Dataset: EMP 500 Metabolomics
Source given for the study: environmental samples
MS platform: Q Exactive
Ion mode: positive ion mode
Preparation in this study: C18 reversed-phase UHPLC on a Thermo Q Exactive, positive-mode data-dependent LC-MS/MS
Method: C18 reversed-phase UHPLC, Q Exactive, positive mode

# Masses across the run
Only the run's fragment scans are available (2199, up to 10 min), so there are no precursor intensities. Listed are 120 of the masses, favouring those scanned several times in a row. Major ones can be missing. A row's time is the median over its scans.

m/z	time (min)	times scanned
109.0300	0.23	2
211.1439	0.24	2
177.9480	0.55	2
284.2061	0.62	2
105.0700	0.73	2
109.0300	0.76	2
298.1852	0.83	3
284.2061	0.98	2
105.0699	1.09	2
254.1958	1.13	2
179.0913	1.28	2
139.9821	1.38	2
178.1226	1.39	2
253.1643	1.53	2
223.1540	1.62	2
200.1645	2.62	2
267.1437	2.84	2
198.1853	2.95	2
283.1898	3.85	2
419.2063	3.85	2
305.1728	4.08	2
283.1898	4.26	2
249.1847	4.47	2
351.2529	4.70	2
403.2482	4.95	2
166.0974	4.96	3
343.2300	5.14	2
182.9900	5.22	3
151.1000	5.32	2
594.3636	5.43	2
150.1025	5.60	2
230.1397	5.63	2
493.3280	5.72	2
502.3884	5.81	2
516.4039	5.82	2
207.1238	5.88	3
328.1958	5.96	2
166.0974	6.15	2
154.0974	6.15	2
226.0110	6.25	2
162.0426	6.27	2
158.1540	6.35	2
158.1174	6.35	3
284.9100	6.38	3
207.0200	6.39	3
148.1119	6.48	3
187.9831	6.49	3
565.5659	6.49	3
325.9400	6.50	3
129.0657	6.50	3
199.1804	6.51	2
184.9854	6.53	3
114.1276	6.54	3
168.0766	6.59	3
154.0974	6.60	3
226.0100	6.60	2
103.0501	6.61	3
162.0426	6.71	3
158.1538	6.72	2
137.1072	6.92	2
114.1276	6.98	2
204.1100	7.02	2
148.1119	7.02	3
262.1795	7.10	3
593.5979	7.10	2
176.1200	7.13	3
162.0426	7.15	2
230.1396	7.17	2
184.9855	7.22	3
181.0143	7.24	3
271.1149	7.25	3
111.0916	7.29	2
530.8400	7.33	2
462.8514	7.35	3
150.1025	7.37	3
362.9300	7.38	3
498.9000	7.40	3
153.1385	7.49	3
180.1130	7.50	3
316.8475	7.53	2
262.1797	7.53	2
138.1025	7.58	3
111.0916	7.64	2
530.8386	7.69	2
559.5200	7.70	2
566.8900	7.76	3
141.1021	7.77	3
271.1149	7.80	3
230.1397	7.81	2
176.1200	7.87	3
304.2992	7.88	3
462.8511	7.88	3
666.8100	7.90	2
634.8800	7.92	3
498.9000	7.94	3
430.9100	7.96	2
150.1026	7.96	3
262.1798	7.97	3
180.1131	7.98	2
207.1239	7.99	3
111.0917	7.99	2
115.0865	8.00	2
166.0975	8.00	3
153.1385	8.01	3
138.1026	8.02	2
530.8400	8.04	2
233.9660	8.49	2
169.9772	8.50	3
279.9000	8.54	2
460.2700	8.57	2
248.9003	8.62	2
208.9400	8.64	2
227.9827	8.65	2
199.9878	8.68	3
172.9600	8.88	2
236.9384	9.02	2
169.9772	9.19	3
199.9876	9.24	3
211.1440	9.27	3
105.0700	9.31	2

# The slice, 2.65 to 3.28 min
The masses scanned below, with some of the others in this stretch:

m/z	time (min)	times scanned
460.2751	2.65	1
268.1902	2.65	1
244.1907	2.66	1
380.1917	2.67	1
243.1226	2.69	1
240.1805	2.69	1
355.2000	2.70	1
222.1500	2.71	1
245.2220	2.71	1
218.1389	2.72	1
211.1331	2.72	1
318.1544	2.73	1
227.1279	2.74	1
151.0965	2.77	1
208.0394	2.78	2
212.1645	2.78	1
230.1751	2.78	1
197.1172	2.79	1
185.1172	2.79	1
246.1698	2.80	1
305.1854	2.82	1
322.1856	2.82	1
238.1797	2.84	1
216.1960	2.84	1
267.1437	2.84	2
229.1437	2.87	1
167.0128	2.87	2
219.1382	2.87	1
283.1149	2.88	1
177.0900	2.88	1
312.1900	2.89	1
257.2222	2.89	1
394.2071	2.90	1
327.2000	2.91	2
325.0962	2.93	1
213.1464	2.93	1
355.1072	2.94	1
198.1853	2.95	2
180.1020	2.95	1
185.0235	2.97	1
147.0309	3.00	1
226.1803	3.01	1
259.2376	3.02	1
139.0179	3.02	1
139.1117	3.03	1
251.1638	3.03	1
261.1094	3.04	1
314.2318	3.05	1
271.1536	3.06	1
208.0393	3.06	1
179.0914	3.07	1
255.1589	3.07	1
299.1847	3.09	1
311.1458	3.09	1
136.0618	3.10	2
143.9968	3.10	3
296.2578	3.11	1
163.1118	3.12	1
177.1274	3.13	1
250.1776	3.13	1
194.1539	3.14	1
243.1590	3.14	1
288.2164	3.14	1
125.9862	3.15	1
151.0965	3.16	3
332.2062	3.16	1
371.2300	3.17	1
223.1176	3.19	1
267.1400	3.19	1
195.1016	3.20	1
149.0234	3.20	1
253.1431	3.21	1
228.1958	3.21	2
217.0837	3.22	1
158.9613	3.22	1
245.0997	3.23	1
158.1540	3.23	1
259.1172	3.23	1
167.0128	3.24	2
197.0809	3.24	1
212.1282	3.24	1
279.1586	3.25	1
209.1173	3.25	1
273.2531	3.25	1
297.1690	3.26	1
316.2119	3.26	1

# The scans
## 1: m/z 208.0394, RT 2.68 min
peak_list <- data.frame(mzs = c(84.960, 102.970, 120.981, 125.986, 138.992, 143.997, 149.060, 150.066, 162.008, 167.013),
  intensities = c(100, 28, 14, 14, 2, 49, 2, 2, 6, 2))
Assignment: Probably not a sample metabolite as such: calcium adduct ion, CaC7H10N3O2+. (p = 0.80)

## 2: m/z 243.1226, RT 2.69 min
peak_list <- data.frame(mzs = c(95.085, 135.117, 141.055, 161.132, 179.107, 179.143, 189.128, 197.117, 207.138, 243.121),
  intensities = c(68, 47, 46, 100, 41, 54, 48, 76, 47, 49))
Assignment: Tentative composition C12H19O5+. (p = 0.88).
Annotated peaks: 243.121 C12H19O5+ precursor; 197.117 C11H17O3+ loss of CH2O2; 179.107 C11H15O2+ loss of CH2O2 + H2O; 141.055 C7H9O3+; 135.117 C10H15+; 95.085 C7H11+

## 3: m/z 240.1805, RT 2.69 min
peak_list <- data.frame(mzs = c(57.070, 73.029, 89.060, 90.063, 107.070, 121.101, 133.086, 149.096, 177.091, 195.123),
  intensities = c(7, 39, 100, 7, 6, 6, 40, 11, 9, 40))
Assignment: [M+NH4]+ of C10H22O5; best candidate, uncertain: 3,6,9,12-Tetraoxatetradecan-1-ol, CCOCCOCCOCCOCCO. (p = 0.53). Class: Organooxygen compounds.
Candidates for C10H22O5 [M+NH4]+, with the chance of each: 3,6,9,12-Tetraoxatetradecan-1-ol, CCOCCOCCOCCOCCO (53%); something else (47%)
Annotated peaks: 195.123 C8H19O5+ loss of C2H7N; 121.101 C9H13+; 107.070 C4H11O3+; 89.060 C4H9O2+; 73.029 C3H5O2+; 57.070 C4H9+

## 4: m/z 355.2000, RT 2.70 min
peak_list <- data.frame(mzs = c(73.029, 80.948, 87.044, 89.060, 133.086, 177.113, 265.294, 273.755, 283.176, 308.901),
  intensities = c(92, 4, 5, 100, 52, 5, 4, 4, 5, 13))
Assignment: Low-mass fragments fit 89.060 C4H9O2+, 73.029 C3H5O2+.

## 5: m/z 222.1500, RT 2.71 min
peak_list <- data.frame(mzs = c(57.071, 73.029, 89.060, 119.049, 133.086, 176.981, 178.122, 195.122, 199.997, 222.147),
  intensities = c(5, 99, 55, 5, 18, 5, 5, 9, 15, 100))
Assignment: Low-mass fragments fit 89.060 C4H9O2+, 73.029 C3H5O2+, 57.071 C4H9+.

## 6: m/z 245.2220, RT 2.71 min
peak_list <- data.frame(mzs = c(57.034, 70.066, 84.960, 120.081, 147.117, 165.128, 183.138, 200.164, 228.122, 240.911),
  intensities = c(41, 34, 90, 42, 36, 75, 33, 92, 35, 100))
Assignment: Losses from the precursor: C2H7N to 200.164. Low-mass fragments fit 70.066 C4H8N+, 57.034 C3H5O+.

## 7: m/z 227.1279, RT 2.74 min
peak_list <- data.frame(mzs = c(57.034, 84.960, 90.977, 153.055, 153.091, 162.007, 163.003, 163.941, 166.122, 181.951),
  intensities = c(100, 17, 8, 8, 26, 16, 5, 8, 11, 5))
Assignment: C12H19O4+; most likely C12H18O4 as [M+H]+. No structure assigned. (p = 0.88).
Annotated peaks: 153.091 C9H13O2+ loss of C3H6O2; 153.055 C8H9O3+ loss of C4H10O; 57.034 C3H5O+

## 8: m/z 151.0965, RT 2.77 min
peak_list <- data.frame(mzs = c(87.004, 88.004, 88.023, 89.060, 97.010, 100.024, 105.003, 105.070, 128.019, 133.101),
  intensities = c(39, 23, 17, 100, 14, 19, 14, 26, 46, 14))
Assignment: [M+H]+ of C6H14O4; best candidate, uncertain: Triethylene glycol, OCCOCCOCCO. Much of the strong signal is not assigned to this ion.

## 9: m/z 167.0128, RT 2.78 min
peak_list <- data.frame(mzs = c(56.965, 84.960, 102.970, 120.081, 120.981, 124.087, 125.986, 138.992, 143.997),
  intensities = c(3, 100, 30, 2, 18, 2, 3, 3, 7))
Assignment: Likely inorganic or metal-containing ion. (p = 0.80)

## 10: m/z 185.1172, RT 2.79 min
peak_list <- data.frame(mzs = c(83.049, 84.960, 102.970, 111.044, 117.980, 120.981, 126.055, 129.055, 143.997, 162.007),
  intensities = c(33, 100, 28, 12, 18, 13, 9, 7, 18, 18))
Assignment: C10H17O3+; most likely C10H16O3 as [M+H]+. No structure assigned. Much of the strong signal is not assigned to this ion.

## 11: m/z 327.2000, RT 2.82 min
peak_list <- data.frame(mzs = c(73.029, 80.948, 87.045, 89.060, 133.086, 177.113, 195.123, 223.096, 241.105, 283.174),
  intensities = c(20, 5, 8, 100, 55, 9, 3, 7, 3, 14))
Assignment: [M+H]+ of C14H30O8, probably heptaethylene glycol, OCCOCCOCCOCCOCCOCCOCCO. (p = 0.73). Class: Organooxygen compounds.
Candidates for C14H30O8 [M+H]+, with the chance of each: heptaethylene glycol, OCCOCCOCCOCCOCCOCCOCCO (73%); something else (27%)
Annotated peaks: 283.174 C12H27O7+ loss of C2H4O; 177.113 C8H17O4+; 133.086 C6H13O3+; 89.060 C4H9O2+; 87.045 C4H7O2+; 73.029 C3H5O2+

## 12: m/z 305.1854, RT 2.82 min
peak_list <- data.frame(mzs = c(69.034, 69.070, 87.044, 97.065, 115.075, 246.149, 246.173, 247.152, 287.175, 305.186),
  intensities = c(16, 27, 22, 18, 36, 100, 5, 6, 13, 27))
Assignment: [M+H]+ of C17H24N2O3, probably Carperidine, CCOC(=O)C1(c2ccccc2)CCN(CCC(N)=O)CC1. (p = 0.73).
Candidates for C17H24N2O3 [M+H]+, with the chance of each: Carperidine, CCOC(=O)C1(c2ccccc2)CCN(CCC(N)=O)CC1 (73%); something else (27%)
Annotated peaks: 305.186 C17H25N2O3+ precursor; 287.175 C17H23N2O2+ loss of H2O; 246.149 C15H20NO2+ loss of C2H5NO; 115.075 C6H11O2+; 97.065 C6H9O+; 87.044 C4H7O2+; 69.070 C5H9+; 69.034 C4H5O+

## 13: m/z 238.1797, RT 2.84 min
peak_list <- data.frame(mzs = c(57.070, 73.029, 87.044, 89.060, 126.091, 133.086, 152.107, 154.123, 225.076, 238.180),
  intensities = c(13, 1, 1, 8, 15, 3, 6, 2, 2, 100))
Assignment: C14H24NO2+; most likely C14H23NO2 as [M+H]+. No structure assigned. (p = 0.84).
Annotated peaks: 238.180 C14H24NO2+ precursor; 154.123 C9H16NO+ loss of C5H8O; 152.107 C9H14NO+ loss of C5H10O; 126.091 C7H12NO+; 87.044 C4H7O2+; 73.029 C3H5O2+; 57.070 C4H9+

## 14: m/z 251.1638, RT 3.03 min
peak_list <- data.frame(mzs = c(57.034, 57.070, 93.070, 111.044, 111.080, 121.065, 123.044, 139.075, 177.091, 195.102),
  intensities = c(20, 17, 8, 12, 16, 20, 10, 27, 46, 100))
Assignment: C15H23O3+; most likely C15H22O3 as [M+H]+. No structure assigned. (p = 0.87).
Annotated peaks: 195.102 C11H15O3+ loss of C4H8; 177.091 C11H13O2+ loss of C4H10O; 139.075 C8H11O2+; 123.044 C7H7O2+; 121.065 C8H9O+; 111.080 C7H11O+; 111.044 C6H7O2+; 93.070 C7H9+; 57.070 C4H9+; 57.034 C3H5O+

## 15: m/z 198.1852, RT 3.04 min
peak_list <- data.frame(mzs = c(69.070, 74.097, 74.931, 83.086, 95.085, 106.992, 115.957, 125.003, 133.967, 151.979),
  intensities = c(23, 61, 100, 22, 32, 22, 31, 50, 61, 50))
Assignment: Ion formula C12H24NO+; adduct and structure open. A better scan would help confirm this. Much of the strong signal is not assigned to this ion.

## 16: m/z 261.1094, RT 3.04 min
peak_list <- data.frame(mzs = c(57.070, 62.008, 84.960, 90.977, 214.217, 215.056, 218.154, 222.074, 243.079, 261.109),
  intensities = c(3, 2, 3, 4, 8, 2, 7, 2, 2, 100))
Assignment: Tentative composition C13H18NaO4+. A better scan would help confirm this.

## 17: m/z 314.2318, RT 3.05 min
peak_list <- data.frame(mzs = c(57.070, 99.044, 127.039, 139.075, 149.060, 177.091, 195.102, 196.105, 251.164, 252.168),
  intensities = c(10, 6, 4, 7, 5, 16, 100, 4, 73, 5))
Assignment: Ion formula C17H32NO4+; adduct and structure open. A better scan would help confirm this. Much of the strong signal is not assigned to this ion.

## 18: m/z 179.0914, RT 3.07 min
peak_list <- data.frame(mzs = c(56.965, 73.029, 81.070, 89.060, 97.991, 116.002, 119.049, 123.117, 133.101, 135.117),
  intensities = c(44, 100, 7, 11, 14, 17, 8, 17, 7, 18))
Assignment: Tentative composition C7H15O5+. (p = 0.63).
Candidates for C7H14O5 [M+H]+, with the chance of each: 2-[2-(2-hydroxyethoxy)ethoxy]ethyl formate, O=COCCOCCOCCO (40%); something else (60%)
Annotated peaks: 89.060 C4H9O2+ loss of C3H6O3; 81.070 C6H9+; 73.029 C3H5O2+

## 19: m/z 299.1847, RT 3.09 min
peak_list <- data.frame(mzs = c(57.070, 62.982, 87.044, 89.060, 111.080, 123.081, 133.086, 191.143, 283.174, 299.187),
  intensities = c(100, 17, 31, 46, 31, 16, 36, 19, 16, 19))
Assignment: Tentative composition C16H27O5+. (p = 0.56).
Annotated peaks: 299.187 C16H27O5+ precursor; 191.143 C13H19O+; 133.086 C6H13O3+; 123.081 C8H11O+; 111.080 C7H11O+; 89.060 C4H9O2+; 87.044 C4H7O2+; 57.070 C4H9+

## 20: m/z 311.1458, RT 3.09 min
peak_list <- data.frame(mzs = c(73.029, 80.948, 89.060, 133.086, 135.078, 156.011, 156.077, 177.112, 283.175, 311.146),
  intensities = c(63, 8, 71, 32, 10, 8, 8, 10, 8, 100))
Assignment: C14H24NaO6+; most likely C14H24O6 as [M+Na]+. No structure assigned. (p = 0.72).
Annotated peaks: 311.146 C14H24NaO6+ precursor; 177.112 C8H17O4+; 135.078 C7H12NaO+; 133.086 C6H13O3+; 89.060 C4H9O2+; 73.029 C3H5O2+

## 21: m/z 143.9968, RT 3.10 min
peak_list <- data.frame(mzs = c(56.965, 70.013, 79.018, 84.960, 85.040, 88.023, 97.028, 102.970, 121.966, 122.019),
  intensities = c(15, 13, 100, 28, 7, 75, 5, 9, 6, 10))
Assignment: Low-mass fragments fit 79.018 C5H3O+.

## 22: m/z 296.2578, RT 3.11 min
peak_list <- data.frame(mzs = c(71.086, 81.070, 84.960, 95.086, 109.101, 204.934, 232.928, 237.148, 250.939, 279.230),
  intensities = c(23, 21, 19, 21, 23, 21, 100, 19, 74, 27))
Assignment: Ion formula C18H34NO2+; adduct and structure open. Much of the strong signal is not assigned to this ion.

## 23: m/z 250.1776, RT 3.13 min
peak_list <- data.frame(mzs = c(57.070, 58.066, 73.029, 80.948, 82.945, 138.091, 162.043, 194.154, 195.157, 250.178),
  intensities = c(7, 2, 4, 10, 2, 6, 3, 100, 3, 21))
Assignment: C13H25NNaO2+; most likely C13H25NO2 as [M+Na]+. No structure assigned. Another ion of the same compound would help confirm this. (p = 0.80).
Annotated peaks: 250.178 C13H25NNaO2+ precursor; 194.154 C12H20NO+; 138.091 C8H12NO+; 73.029 C3H5O2+; 57.070 C4H9+

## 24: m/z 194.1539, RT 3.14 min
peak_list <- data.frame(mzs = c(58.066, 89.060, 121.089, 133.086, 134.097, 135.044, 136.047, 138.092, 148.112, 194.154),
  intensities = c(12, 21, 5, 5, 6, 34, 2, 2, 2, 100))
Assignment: Ion formula C12H20NO+; adduct and structure open. A better scan would help confirm this.

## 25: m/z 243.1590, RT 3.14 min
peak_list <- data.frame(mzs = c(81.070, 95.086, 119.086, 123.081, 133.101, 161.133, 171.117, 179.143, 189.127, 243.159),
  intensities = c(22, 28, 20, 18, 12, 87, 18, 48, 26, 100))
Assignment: Tentatively the lipid FA 13:2;O2 (C13H22O4, [M+H]+). (p = 0.51).
Annotated peaks: 243.159 C13H23O4+ precursor; 189.127 C13H17O+ loss of 3 H2O; 179.143 C12H19O+ loss of CH2O2 + H2O; 171.117 C13H15+; 161.133 C12H17+; 133.101 C10H13+; 123.081 C8H11O+; 119.086 C9H11+; 95.086 C7H11+; 81.070 C6H9+

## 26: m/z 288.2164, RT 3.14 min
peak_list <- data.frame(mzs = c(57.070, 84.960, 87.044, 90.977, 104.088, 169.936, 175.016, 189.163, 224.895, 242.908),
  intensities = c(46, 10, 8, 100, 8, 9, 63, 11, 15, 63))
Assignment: Tentative composition C15H30NO4+. A better scan would help confirm this. Much of the strong signal is not assigned to this ion.

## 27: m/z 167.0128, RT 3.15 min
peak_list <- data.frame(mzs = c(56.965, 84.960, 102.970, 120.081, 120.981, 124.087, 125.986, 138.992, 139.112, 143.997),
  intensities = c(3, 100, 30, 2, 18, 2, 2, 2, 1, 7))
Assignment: Likely inorganic or metal-containing ion. (p = 0.80)

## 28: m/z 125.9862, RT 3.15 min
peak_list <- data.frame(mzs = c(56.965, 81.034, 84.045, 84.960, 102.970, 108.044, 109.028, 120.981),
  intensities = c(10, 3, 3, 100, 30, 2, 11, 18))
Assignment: Probably not a sample metabolite as such: calcium adduct ion, CaC3H4NO2+. (p = 0.65)

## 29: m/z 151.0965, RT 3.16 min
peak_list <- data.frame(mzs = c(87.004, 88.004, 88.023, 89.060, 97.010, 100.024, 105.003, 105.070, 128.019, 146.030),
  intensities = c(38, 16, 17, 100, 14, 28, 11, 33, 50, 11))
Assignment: Ion formula C6H15O4+; adduct and structure open. A better scan would help confirm this. Much of the strong signal is not assigned to this ion.

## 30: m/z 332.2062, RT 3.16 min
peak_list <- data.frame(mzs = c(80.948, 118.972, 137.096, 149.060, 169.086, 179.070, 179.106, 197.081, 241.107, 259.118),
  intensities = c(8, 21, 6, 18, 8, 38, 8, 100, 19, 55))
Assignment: C16H30NO6+; most likely C16H26O6 as [M+NH4]+. No structure assigned. Much of the strong signal is not assigned to this ion.

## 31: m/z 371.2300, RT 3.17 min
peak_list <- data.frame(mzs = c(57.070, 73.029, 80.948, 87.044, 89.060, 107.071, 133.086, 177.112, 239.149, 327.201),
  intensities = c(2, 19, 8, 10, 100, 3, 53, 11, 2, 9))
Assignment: [M+H]+ of C16H34O9; probably Octaethylene glycol, OCCOCCOCCOCCOCCOCCOCCOCCO or a near isomer. (p = 0.77).
Candidates for C16H34O9 [M+H]+, with the chance of each: Octaethylene glycol, OCCOCCOCCOCCOCCOCCOCCOCCO (46%); something else (54%)
Annotated peaks: 327.201 C14H31O8+ loss of C2H4O; 177.112 C8H17O4+; 133.086 C6H13O3+; 89.060 C4H9O2+; 87.044 C4H7O2+; 73.029 C3H5O2+

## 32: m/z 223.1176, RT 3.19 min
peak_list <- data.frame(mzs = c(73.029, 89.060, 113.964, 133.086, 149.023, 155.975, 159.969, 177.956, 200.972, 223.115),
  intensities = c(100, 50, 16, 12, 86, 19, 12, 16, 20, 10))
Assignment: [M+H]+ of C9H18O6; best candidate, uncertain: 2-[2-[2-(2-hydroxyethoxy)ethoxy]ethoxy]ethyl formate, O=COCCOCCOCCOCCO.

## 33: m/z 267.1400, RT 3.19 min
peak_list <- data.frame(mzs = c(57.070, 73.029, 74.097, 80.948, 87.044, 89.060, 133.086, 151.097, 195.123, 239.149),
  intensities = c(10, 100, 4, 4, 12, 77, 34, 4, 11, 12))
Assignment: Low-mass fragments fit 89.060 C4H9O2+, 87.044 C4H7O2+, 73.029 C3H5O2+, 57.070 C4H9+.

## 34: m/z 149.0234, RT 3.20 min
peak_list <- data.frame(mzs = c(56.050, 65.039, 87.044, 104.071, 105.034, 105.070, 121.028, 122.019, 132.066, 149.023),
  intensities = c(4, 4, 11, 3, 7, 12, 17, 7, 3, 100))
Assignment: Tentative composition C8H5O3+. May be an in-source fragment.

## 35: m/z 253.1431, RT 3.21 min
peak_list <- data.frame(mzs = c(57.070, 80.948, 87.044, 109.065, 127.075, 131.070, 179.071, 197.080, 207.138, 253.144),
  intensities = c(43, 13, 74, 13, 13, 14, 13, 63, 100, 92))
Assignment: C14H21O4+; most likely C14H20O4 as [M+H]+. No structure assigned. (p = 0.83).
Annotated peaks: 253.144 C14H21O4+ precursor; 207.138 C13H19O2+ loss of CH2O2; 197.080 C10H13O4+ loss of C4H8; 179.071 C10H11O3+ loss of C4H10O; 131.070 C6H11O3+; 127.075 C7H11O2+; 109.065 C7H9O+; 87.044 C4H7O2+; 57.070 C4H9+

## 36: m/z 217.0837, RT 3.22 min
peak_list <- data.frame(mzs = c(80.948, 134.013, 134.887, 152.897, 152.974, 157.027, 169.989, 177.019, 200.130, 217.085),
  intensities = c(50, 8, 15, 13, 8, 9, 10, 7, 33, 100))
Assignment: Ion formula C11H14NaO3+; adduct and structure open. Another ion of the same compound would help confirm this.

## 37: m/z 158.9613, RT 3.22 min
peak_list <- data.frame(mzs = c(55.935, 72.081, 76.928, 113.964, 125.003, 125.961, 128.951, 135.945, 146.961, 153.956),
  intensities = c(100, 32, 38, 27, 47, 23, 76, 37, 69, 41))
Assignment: Likely salt cluster ion. (p = 0.80)

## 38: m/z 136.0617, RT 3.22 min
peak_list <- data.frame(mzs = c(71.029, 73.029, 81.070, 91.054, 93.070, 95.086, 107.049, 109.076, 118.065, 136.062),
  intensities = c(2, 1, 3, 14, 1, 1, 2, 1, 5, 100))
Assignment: Tentative composition C5H6N5+.

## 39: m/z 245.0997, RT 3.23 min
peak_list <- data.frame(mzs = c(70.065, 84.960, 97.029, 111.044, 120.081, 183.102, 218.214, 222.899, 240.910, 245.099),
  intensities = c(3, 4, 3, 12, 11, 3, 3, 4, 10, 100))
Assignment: Low-mass fragments fit 120.081 C8H10N+, 70.065 C4H8N+.

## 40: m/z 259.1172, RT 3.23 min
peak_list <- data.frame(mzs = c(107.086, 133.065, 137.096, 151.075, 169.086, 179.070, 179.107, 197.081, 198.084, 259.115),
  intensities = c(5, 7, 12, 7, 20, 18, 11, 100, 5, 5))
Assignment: Level 4: C12H18O6 | [M+H]+.
Annotated peaks: 259.115 C12H19O6+ precursor; 197.081 C10H13O4+ loss of C2H6O2; 179.107 C11H15O2+ loss of CH4O4; 179.070 C10H11O3+; 169.086 C9H13O3+ loss of C3H6O3; 151.075 C9H11O2+; 137.096 C9H13O+; 133.065 C9H9O+; 107.086 C8H11+

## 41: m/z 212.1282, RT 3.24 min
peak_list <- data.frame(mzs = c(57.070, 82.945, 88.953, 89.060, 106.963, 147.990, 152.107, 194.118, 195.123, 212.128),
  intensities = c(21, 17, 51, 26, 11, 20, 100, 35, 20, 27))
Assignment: C11H18NO3+; most likely C11H17NO3 as [M+H]+. No structure assigned. (p = 0.75).
Annotated peaks: 212.128 C11H18NO3+ precursor; 194.118 C11H16NO2+ loss of H2O; 152.107 C9H14NO+ loss of C2H4O2; 57.070 C4H9+

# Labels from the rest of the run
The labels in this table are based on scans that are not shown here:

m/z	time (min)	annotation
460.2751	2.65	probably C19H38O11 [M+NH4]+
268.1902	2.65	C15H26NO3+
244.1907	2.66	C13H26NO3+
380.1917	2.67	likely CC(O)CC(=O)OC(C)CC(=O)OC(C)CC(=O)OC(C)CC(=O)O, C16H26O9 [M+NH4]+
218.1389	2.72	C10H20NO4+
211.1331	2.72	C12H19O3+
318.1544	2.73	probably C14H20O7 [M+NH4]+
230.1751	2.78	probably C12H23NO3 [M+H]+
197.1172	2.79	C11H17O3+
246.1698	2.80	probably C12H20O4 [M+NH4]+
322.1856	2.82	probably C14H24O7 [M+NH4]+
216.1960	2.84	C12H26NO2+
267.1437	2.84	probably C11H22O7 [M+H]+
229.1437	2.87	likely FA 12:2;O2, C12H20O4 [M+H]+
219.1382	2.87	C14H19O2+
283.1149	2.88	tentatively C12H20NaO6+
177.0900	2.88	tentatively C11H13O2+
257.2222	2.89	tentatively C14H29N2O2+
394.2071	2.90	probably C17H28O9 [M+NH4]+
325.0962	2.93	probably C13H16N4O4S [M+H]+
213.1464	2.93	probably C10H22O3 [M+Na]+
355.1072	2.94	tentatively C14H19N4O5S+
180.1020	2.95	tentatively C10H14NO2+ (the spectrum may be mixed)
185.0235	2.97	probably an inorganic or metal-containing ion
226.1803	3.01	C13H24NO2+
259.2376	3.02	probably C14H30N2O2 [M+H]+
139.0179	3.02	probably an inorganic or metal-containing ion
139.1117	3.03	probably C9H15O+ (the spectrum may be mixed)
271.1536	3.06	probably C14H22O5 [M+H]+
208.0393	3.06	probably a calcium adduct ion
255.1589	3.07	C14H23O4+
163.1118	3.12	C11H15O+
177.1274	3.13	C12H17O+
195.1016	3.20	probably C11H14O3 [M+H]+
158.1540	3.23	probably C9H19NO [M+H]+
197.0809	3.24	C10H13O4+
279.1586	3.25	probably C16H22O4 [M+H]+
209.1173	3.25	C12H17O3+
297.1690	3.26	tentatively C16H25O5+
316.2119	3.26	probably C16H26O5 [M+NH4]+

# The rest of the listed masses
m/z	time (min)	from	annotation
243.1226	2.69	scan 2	tentatively C12H19O5+
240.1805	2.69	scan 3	tentatively 3,6,9,12-Tetraoxatetradecan-1-ol, C10H22O5 [M+NH4]+, usually a lab contaminant
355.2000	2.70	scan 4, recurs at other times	unknown (perhaps background, or a peak's tail)
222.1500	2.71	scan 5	unknown
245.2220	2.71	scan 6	unknown
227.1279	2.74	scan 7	probably C12H18O4 [M+H]+
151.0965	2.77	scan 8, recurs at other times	tentatively Triethylene glycol, C6H14O4 [M+H]+ (the spectrum may be mixed), usually a lab contaminant (perhaps background, or a peak's tail)
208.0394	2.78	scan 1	probably a calcium adduct ion
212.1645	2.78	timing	probably [M+H-H2O]+ of the molecule that gives 230.1751 (C12H23NO3)
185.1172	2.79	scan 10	probably C10H16O3 [M+H]+ (the spectrum may be mixed)
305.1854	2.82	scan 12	likely Carperidine, C17H24N2O3 [M+H]+
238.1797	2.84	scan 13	probably C14H23NO2 [M+H]+
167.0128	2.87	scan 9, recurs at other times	probably an inorganic or metal-containing ion (perhaps background, or a peak's tail)
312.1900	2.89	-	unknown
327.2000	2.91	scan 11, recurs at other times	likely heptaethylene glycol, C14H30O8 [M+H]+, usually a lab contaminant (perhaps background, or a peak's tail)
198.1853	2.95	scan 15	probably C12H24NO+ (the spectrum may be mixed)
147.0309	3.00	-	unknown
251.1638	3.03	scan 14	probably C15H22O3 [M+H]+
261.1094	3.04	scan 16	tentatively C13H18NaO4+
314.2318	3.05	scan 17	probably C17H32NO4+ (the spectrum may be mixed)
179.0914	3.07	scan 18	tentatively C7H15O5+
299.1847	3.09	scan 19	tentatively C16H27O5+
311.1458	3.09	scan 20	probably C14H24O6 [M+Na]+
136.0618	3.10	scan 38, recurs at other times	tentatively C5H6N5+ (perhaps background, or a peak's tail)
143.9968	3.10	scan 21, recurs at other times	unknown (perhaps background, or a peak's tail)
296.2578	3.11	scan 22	probably C18H34NO2+ (the spectrum may be mixed)
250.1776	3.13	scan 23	probably C13H25NO2 [M+Na]+
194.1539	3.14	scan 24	probably C12H20NO+
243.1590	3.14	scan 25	tentatively FA 13:2;O2, C13H22O4 [M+H]+
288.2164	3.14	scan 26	tentatively C15H30NO4+ (the spectrum may be mixed)
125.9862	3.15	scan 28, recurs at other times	probably a calcium adduct ion (perhaps background, or a peak's tail)
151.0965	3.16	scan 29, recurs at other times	probably C6H15O4+ (the spectrum may be mixed) (perhaps background, or a peak's tail)
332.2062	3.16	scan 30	probably C16H26O6 [M+NH4]+ (the spectrum may be mixed)
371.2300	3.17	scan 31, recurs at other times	likely Octaethylene glycol or an isomer, C16H34O9 [M+H]+, usually a lab contaminant (perhaps background, or a peak's tail)
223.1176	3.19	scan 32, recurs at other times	tentatively 2-[2-[2-(2-hydroxyethoxy)ethoxy]ethoxy]ethyl formate, C9H18O6 [M+H]+, usually a lab contaminant (perhaps background, or a peak's tail)
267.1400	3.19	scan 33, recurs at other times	unknown (perhaps background, or a peak's tail)
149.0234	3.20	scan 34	tentatively C8H5O3+
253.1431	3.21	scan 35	probably C14H20O4 [M+H]+
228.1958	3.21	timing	probably [M+H]+ of the molecule that gives 250.1776 (C13H25NO2)
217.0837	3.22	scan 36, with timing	probably [M+Na]+ of the molecule that gives 195.1016 (C11H14O3)
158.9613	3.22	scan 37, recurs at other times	probably a salt cluster ion (perhaps background, or a peak's tail)
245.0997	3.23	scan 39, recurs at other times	unknown (perhaps background, or a peak's tail)
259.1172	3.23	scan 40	probably C12H18O6 [M+H]+
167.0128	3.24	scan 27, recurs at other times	probably an inorganic or metal-containing ion (perhaps background, or a peak's tail)
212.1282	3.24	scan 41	probably C11H17NO3 [M+H]+
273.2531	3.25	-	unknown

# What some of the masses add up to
- At 2.78 min, 2 masses probably come from one molecule, C12H23NO3: 230.1751 [M+H]+ and 212.1645 [M+H-H2O]+.
- At 3.13 min, 2 masses probably come from one molecule, C13H25NO2: 250.1776 [M+Na]+ and 228.1958 [M+H]+.
- At 3.20 min, 2 masses probably come from one molecule, C11H14O3: 195.1016 [M+H]+ and 217.0837 [M+Na]+.